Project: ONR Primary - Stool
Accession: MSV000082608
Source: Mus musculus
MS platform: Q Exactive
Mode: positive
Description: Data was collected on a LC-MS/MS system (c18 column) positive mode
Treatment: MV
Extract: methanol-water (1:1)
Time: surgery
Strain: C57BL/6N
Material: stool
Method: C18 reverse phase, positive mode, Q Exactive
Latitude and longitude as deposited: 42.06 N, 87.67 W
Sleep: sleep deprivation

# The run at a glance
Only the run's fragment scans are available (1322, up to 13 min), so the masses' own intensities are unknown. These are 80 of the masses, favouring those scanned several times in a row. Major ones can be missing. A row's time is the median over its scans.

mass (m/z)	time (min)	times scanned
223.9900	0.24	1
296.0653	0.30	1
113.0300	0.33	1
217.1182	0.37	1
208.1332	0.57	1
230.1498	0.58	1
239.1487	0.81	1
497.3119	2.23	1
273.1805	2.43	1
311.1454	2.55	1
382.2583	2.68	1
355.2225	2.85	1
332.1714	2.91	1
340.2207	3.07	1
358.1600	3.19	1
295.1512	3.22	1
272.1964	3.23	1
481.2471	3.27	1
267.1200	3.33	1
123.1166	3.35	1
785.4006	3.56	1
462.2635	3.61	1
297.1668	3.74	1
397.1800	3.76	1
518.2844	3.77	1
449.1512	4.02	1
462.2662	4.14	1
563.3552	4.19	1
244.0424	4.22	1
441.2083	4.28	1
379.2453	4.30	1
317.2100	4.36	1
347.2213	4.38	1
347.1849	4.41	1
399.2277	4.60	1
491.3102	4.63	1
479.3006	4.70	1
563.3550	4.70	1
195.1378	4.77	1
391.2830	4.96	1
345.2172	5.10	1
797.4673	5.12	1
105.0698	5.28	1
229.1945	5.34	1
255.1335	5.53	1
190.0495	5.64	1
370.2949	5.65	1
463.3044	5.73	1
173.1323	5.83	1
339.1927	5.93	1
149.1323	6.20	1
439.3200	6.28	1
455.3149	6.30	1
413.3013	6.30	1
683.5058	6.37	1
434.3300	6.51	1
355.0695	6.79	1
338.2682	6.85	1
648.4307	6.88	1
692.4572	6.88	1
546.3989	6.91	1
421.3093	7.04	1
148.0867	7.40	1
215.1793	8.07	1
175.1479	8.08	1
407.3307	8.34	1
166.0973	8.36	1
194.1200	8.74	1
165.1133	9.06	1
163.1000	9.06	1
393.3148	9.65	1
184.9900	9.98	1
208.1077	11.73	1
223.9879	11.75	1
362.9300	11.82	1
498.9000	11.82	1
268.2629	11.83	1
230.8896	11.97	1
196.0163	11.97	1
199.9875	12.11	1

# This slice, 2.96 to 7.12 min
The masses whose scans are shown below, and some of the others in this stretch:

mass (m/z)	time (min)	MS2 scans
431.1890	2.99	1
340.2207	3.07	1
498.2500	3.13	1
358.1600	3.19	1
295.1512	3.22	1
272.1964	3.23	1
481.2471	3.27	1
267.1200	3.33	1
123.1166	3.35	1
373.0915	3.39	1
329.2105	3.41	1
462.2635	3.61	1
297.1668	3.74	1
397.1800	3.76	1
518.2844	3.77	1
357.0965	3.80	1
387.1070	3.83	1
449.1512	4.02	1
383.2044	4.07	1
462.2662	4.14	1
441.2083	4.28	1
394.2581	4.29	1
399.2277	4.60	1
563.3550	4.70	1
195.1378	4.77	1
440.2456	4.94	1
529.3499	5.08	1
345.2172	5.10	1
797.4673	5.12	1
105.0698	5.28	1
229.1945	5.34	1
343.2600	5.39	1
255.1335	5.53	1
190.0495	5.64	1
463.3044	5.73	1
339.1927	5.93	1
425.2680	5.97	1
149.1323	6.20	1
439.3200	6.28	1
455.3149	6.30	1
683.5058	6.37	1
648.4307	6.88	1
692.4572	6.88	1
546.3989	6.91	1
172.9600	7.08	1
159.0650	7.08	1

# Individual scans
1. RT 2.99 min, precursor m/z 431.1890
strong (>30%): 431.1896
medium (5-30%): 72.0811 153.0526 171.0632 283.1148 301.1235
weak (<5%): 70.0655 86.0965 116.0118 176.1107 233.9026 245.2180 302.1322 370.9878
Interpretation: By mass alone: 86.0965 C5H12N+, 72.0811 C4H10N+, 70.0655 C4H8N+. Possible markers: 86.0965 (leucine or isoleucine immonium), 70.0655 (proline immonium).

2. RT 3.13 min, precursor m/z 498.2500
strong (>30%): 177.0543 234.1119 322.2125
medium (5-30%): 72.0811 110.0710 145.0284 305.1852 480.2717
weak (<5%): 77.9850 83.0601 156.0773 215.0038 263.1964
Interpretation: By mass alone: 110.0710 C5H8N3+, 72.0811 C4H10N+. Possible markers: 110.0710 (histidine immonium).

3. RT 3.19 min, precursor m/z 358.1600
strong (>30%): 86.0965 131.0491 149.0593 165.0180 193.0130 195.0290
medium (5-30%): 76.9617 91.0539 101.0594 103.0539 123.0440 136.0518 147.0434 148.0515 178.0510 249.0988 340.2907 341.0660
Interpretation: Formula candidates: C15H24N3O7+ 0.60. If right, neutral C15H23N3O7, [M+H]+. If C15H24N3O7+: assigned product ions: 195.0290 C9H7O5+, 193.0130 C9H5O5+, 165.0180 C8H5O4+, 149.0593 C9H9O2+, 147.0434 C9H7O2+, 131.0491 C9H7O+, 123.0440 C7H7O2+, 103.0539 C8H7+, 101.0594 C5H9O2+, 91.0539 C7H7+, 86.0965 C5H12N+.

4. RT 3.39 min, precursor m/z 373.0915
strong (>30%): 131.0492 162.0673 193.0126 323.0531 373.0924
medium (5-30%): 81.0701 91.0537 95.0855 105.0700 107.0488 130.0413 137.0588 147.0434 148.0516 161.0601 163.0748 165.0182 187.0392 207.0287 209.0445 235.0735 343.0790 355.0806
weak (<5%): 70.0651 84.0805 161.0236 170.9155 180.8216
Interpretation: C19H17O8+; most likely C19H16O8 as [M+H]+. No structure assigned. Likely class: Coumarinolignans.
Peak formulas, by exact mass:
- 81.0701: C6H9+
- 91.0537: C7H7+
- 95.0855: C7H11+
- 105.0700: C8H9+
- 107.0488: C7H7O+
- 130.0413: C9H6O+•
- 131.0492: C9H7O+
- 137.0588: C8H9O2+
- 147.0434: C9H7O2+
- 148.0516: C9H8O2+•
- 161.0236: C9H5O3+
- 161.0601: C10H9O2+
- 162.0673: C10H10O2+•
- 163.0748: C10H11O2+
- 165.0182: C8H5O4+
- 187.0392: C11H7O3+
- 193.0126: C9H5O5+
- 207.0287: C10H7O5+
- 209.0445: C10H9O5+
- 355.0806: C19H15O7+
- 373.0924: C19H17O8+ precursor

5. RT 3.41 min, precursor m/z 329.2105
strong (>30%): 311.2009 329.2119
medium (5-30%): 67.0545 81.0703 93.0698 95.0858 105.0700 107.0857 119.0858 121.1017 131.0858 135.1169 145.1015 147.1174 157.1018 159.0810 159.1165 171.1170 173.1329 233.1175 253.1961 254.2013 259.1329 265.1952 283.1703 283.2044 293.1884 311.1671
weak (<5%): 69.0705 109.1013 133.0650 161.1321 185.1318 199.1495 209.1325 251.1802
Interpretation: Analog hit: Resibufogenin | CC12CCC(O)CC1CCC1C2CCC2(C)C(c3ccc(=O)oc3)CC3OC312 | [M+H]+ | delta -56.0262 | -C3H4O. (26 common, 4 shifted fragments) Formula C21H28O3, [M+H]+. Treat the relationship as a lead only.
Peak formulas, by exact mass:
- 67.0545: C5H7+
- 81.0703: C6H9+
- 93.0698: C7H9+
- 95.0858: C7H11+
- 105.0700: C8H9+
- 107.0857: C8H11+
- 109.1013: C8H13+
- 119.0858: C9H11+
- 121.1017: C9H13+
- 131.0858: C10H11+
- 135.1169: C10H15+
- 145.1015: C11H13+
- 147.1174: C11H15+
- 157.1018: C12H13+
- 159.0810: C11H11O+
- 159.1165: C12H15+
- 161.1321: C12H17+
- 171.1170: C13H15+
- 173.1329: C13H17+
- 185.1318: C14H17+
- 265.1952: C20H25+
- 283.2044: C20H27O+
- 293.1884: C21H25O+
- 311.2009: C21H27O2+
- 329.2119: C21H29O3+ precursor

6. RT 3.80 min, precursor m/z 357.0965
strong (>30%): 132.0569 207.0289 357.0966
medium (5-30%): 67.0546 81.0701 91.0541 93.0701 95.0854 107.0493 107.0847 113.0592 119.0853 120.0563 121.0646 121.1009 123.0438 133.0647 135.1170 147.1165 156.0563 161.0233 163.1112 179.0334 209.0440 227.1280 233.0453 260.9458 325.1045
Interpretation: C19H17O7+; most likely C19H16O7 as [M+H]+. No structure assigned.
Peak formulas, by exact mass:
- 67.0546: C5H7+
- 81.0701: C6H9+
- 91.0541: C7H7+
- 93.0701: C7H9+
- 95.0854: C7H11+
- 107.0493: C7H7O+
- 107.0847: C8H11+
- 113.0592: C6H9O2+
- 119.0853: C9H11+
- 120.0563: C8H8O+•
- 121.0646: C8H9O+
- 123.0438: C7H7O2+
- 132.0569: C9H8O+•
- 133.0647: C9H9O+
- 161.0233: C9H5O3+
- 179.0334: C9H7O4+
- 207.0289: C10H7O5+
- 209.0440: C10H9O5+
- 357.0966: C19H17O7+ precursor
Ranked candidates for C19H16O7 [M+H]+:
- 34% COc1cc(C2COc3c(c(OC)cc4ccc(=O)oc34)O2)ccc1O
- 8% O=C(O)c1cc(=O)c2ccc(OCC(O)COc3ccccc3)cc2o1
- 58% other

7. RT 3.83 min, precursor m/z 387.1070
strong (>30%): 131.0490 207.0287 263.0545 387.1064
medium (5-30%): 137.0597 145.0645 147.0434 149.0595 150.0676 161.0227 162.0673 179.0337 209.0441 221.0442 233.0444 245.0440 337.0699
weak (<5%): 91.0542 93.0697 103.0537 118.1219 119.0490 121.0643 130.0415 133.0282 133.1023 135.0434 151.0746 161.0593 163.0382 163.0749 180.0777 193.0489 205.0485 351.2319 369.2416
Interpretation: C20H19O8+; most likely C20H18O8 as [M+H]+. No structure assigned. Likely class: Coumarinolignans.
Peak formulas, by exact mass:
- 91.0542: C7H7+
- 93.0697: C7H9+
- 103.0537: C8H7+
- 119.0490: C8H7O+
- 121.0643: C8H9O+
- 131.0490: C9H7O+
- 133.0282: C8H5O2+
- 135.0434: C8H7O2+
- 137.0597: C8H9O2+
- 145.0645: C10H9O+
- 147.0434: C9H7O2+
- 149.0595: C9H9O2+
- 150.0676: C9H10O2+•
- 151.0746: C9H11O2+
- 161.0227: C9H5O3+
- 161.0593: C10H9O2+
- 162.0673: C10H10O2+•
- 163.0382: C9H7O3+
- 163.0749: C10H11O2+
- 179.0337: C9H7O4+
- 193.0489: C10H9O4+
- 205.0485: C11H9O4+
- 207.0287: C10H7O5+
- 209.0441: C10H9O5+
- 221.0442: C11H9O5+
- 233.0444: C12H9O5+
- 245.0440: C13H9O5+
- 263.0545: C13H11O6+
- 337.0699: C19H13O6+
- 387.1064: C20H19O8+ precursor
Ranked candidates for C20H18O8 [M+H]+:
- 13% Cleomiscosin B, COc1cc(C2Oc3c(c(OC)cc4ccc(=O)oc34)OC2CO)ccc1O
- 12% Cleomiscosin A, COc1cc(C2Oc3c(OC)cc4ccc(=O)oc4c3OC2CO)ccc1O
- 75% other

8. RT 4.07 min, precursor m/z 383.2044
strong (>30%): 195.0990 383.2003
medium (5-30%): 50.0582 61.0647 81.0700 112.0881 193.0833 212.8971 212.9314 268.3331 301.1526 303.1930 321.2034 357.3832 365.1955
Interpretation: Formula candidates: C18H32NaO7+ 0.38; C19H28N4NaO3+ 0.10. By mass alone: 81.0700 C6H9+, 61.0647 C3H9O+.

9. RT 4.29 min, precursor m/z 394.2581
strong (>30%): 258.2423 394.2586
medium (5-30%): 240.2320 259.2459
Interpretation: C22H36NO5+ fits the precursor's mass; [M+H]+ of C22H35NO5. Structure not assigned.
Peak formulas, by exact mass:
- 240.2320: C15H30NO+
- 258.2423: C15H32NO2+
- 394.2586: C22H36NO5+ precursor

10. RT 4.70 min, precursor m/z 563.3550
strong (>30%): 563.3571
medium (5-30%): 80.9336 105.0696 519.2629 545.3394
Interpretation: Best ion formula, uncertain: C30H52NaO8+.

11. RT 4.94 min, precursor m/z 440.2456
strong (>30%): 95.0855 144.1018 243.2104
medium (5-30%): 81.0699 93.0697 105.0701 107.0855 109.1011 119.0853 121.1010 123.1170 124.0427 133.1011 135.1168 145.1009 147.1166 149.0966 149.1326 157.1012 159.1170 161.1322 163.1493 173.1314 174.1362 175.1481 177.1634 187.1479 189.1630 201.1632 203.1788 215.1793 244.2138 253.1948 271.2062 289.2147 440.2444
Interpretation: Best ion formula, uncertain: C23H38NO5S+.
Peak formulas, by exact mass:
- 81.0699: C6H9+
- 93.0697: C7H9+
- 95.0855: C7H11+
- 105.0701: C8H9+
- 107.0855: C8H11+
- 109.1011: C8H13+
- 119.0853: C9H11+
- 121.1010: C9H13+
- 123.1170: C9H15+
- 124.0427: C3H10NO2S+
- 133.1011: C10H13+
- 135.1168: C10H15+
- 144.1018: C7H14NO2+
- 145.1009: C11H13+
- 147.1166: C11H15+
- 149.0966: C10H13O+
- 149.1326: C11H17+
- 157.1012: C12H13+
- 159.1170: C12H15+
- 161.1322: C12H17+
- 173.1314: C13H17+
- 175.1481: C13H19+
- 177.1634: C13H21+
- 187.1479: C14H19+
- 189.1630: C14H21+
- 201.1632: C15H21+
- 203.1788: C15H23+
- 215.1793: C16H23+
- 243.2104: C18H27+
- 253.1948: C19H25+
- 271.2062: C19H27O+
- 289.2147: C19H29O2+
- 440.2444: C23H38NO5S+ precursor

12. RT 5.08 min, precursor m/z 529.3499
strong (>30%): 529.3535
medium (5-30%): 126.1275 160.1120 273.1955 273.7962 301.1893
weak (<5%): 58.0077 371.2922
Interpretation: By mass alone: 160.1120 C11H14N+, 126.1275 C8H16N+.

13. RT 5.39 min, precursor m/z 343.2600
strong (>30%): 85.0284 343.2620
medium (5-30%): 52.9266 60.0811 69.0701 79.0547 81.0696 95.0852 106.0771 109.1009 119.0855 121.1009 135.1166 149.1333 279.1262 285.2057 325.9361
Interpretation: Best ion formula, uncertain: C21H36NaO2+. This ion alone may not settle the call.
Peak formulas, by exact mass:
- 69.0701: C5H9+
- 79.0547: C6H7+
- 81.0696: C6H9+
- 85.0284: C4H5O2+
- 95.0852: C7H11+
- 109.1009: C8H13+
- 119.0855: C9H11+
- 121.1009: C9H13+
- 135.1166: C10H15+
- 149.1333: C11H17+
- 343.2620: C21H36NaO2+ precursor

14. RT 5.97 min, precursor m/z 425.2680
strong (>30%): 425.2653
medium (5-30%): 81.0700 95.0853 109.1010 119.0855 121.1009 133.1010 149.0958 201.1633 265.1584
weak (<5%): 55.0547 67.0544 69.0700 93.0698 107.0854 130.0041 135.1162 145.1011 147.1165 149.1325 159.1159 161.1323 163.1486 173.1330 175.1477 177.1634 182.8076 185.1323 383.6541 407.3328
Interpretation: Formula candidates: C27H37O4+ 0.89. If C27H37O4+: fragments: 265.1584 C19H21O+, 201.1633 C15H21+, 185.1323 C14H17+, 177.1634 C13H21+, 175.1477 C13H19+, 173.1330 C13H17+, 163.1486 C12H19+, 161.1323 C12H17+, 159.1159 C12H15+, 149.1325 C11H17+, 149.0958 C10H13O+, 147.1165 C11H15+, 145.1011 C11H13+, 135.1162 C10H15+, 133.1010 C10H13+, 121.1009 C9H13+, 119.0855 C9H11+, 109.1010 C8H13+, 107.0854 C8H11+, 95.0853 C7H11+, 93.0698 C7H9+, 81.0700 C6H9+, 69.0700 C5H9+, 67.0544 C5H7+, 55.0547 C4H7+.

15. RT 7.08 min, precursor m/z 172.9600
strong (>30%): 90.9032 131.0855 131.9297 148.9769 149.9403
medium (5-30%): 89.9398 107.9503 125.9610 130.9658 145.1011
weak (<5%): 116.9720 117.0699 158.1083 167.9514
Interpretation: Reads as inorganic or metal-containing ion.

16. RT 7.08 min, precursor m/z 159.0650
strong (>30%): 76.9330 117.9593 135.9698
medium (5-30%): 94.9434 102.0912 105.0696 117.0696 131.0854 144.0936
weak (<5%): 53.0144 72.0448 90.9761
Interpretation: Reads as inorganic or metal-containing ion. A better scan would help confirm this.

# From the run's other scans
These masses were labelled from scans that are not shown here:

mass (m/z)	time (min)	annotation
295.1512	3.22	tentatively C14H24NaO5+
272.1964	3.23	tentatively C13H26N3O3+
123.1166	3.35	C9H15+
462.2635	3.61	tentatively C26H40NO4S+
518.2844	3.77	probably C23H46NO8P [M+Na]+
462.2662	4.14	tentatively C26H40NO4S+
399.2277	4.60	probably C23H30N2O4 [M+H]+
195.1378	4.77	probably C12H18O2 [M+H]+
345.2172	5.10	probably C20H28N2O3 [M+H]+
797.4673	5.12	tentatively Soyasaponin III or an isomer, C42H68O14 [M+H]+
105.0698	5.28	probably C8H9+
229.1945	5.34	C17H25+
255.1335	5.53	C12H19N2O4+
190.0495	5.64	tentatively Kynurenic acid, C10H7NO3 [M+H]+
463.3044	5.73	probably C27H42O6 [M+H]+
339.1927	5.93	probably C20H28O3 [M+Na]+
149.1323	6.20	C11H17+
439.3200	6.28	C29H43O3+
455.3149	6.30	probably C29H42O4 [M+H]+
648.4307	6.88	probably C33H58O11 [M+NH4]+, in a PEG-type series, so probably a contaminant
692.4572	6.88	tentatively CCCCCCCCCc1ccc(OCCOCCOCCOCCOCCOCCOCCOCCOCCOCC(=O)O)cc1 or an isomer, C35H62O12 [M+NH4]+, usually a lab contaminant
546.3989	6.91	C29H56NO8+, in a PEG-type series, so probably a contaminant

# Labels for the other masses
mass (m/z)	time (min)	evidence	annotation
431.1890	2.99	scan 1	unknown
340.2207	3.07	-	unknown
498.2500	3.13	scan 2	unknown
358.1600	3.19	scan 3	unknown
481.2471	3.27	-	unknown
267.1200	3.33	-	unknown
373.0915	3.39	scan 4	probably C19H16O8 [M+H]+
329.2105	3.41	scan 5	probably C21H28O3 [M+H]+
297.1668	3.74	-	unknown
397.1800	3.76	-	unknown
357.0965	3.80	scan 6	probably C19H16O7 [M+H]+
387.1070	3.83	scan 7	probably C20H18O8 [M+H]+
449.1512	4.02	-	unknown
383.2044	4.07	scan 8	unknown
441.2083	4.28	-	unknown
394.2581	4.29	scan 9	probably C22H35NO5 [M+H]+
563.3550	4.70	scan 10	tentatively C30H52NaO8+
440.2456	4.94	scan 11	tentatively C23H38NO5S+
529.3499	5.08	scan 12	unknown
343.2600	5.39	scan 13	tentatively C21H36NaO2+
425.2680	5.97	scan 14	unknown
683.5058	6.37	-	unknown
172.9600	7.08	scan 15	probably an inorganic or metal-containing ion
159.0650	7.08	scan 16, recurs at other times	probably an inorganic or metal-containing ion (perhaps background, or a peak's tail)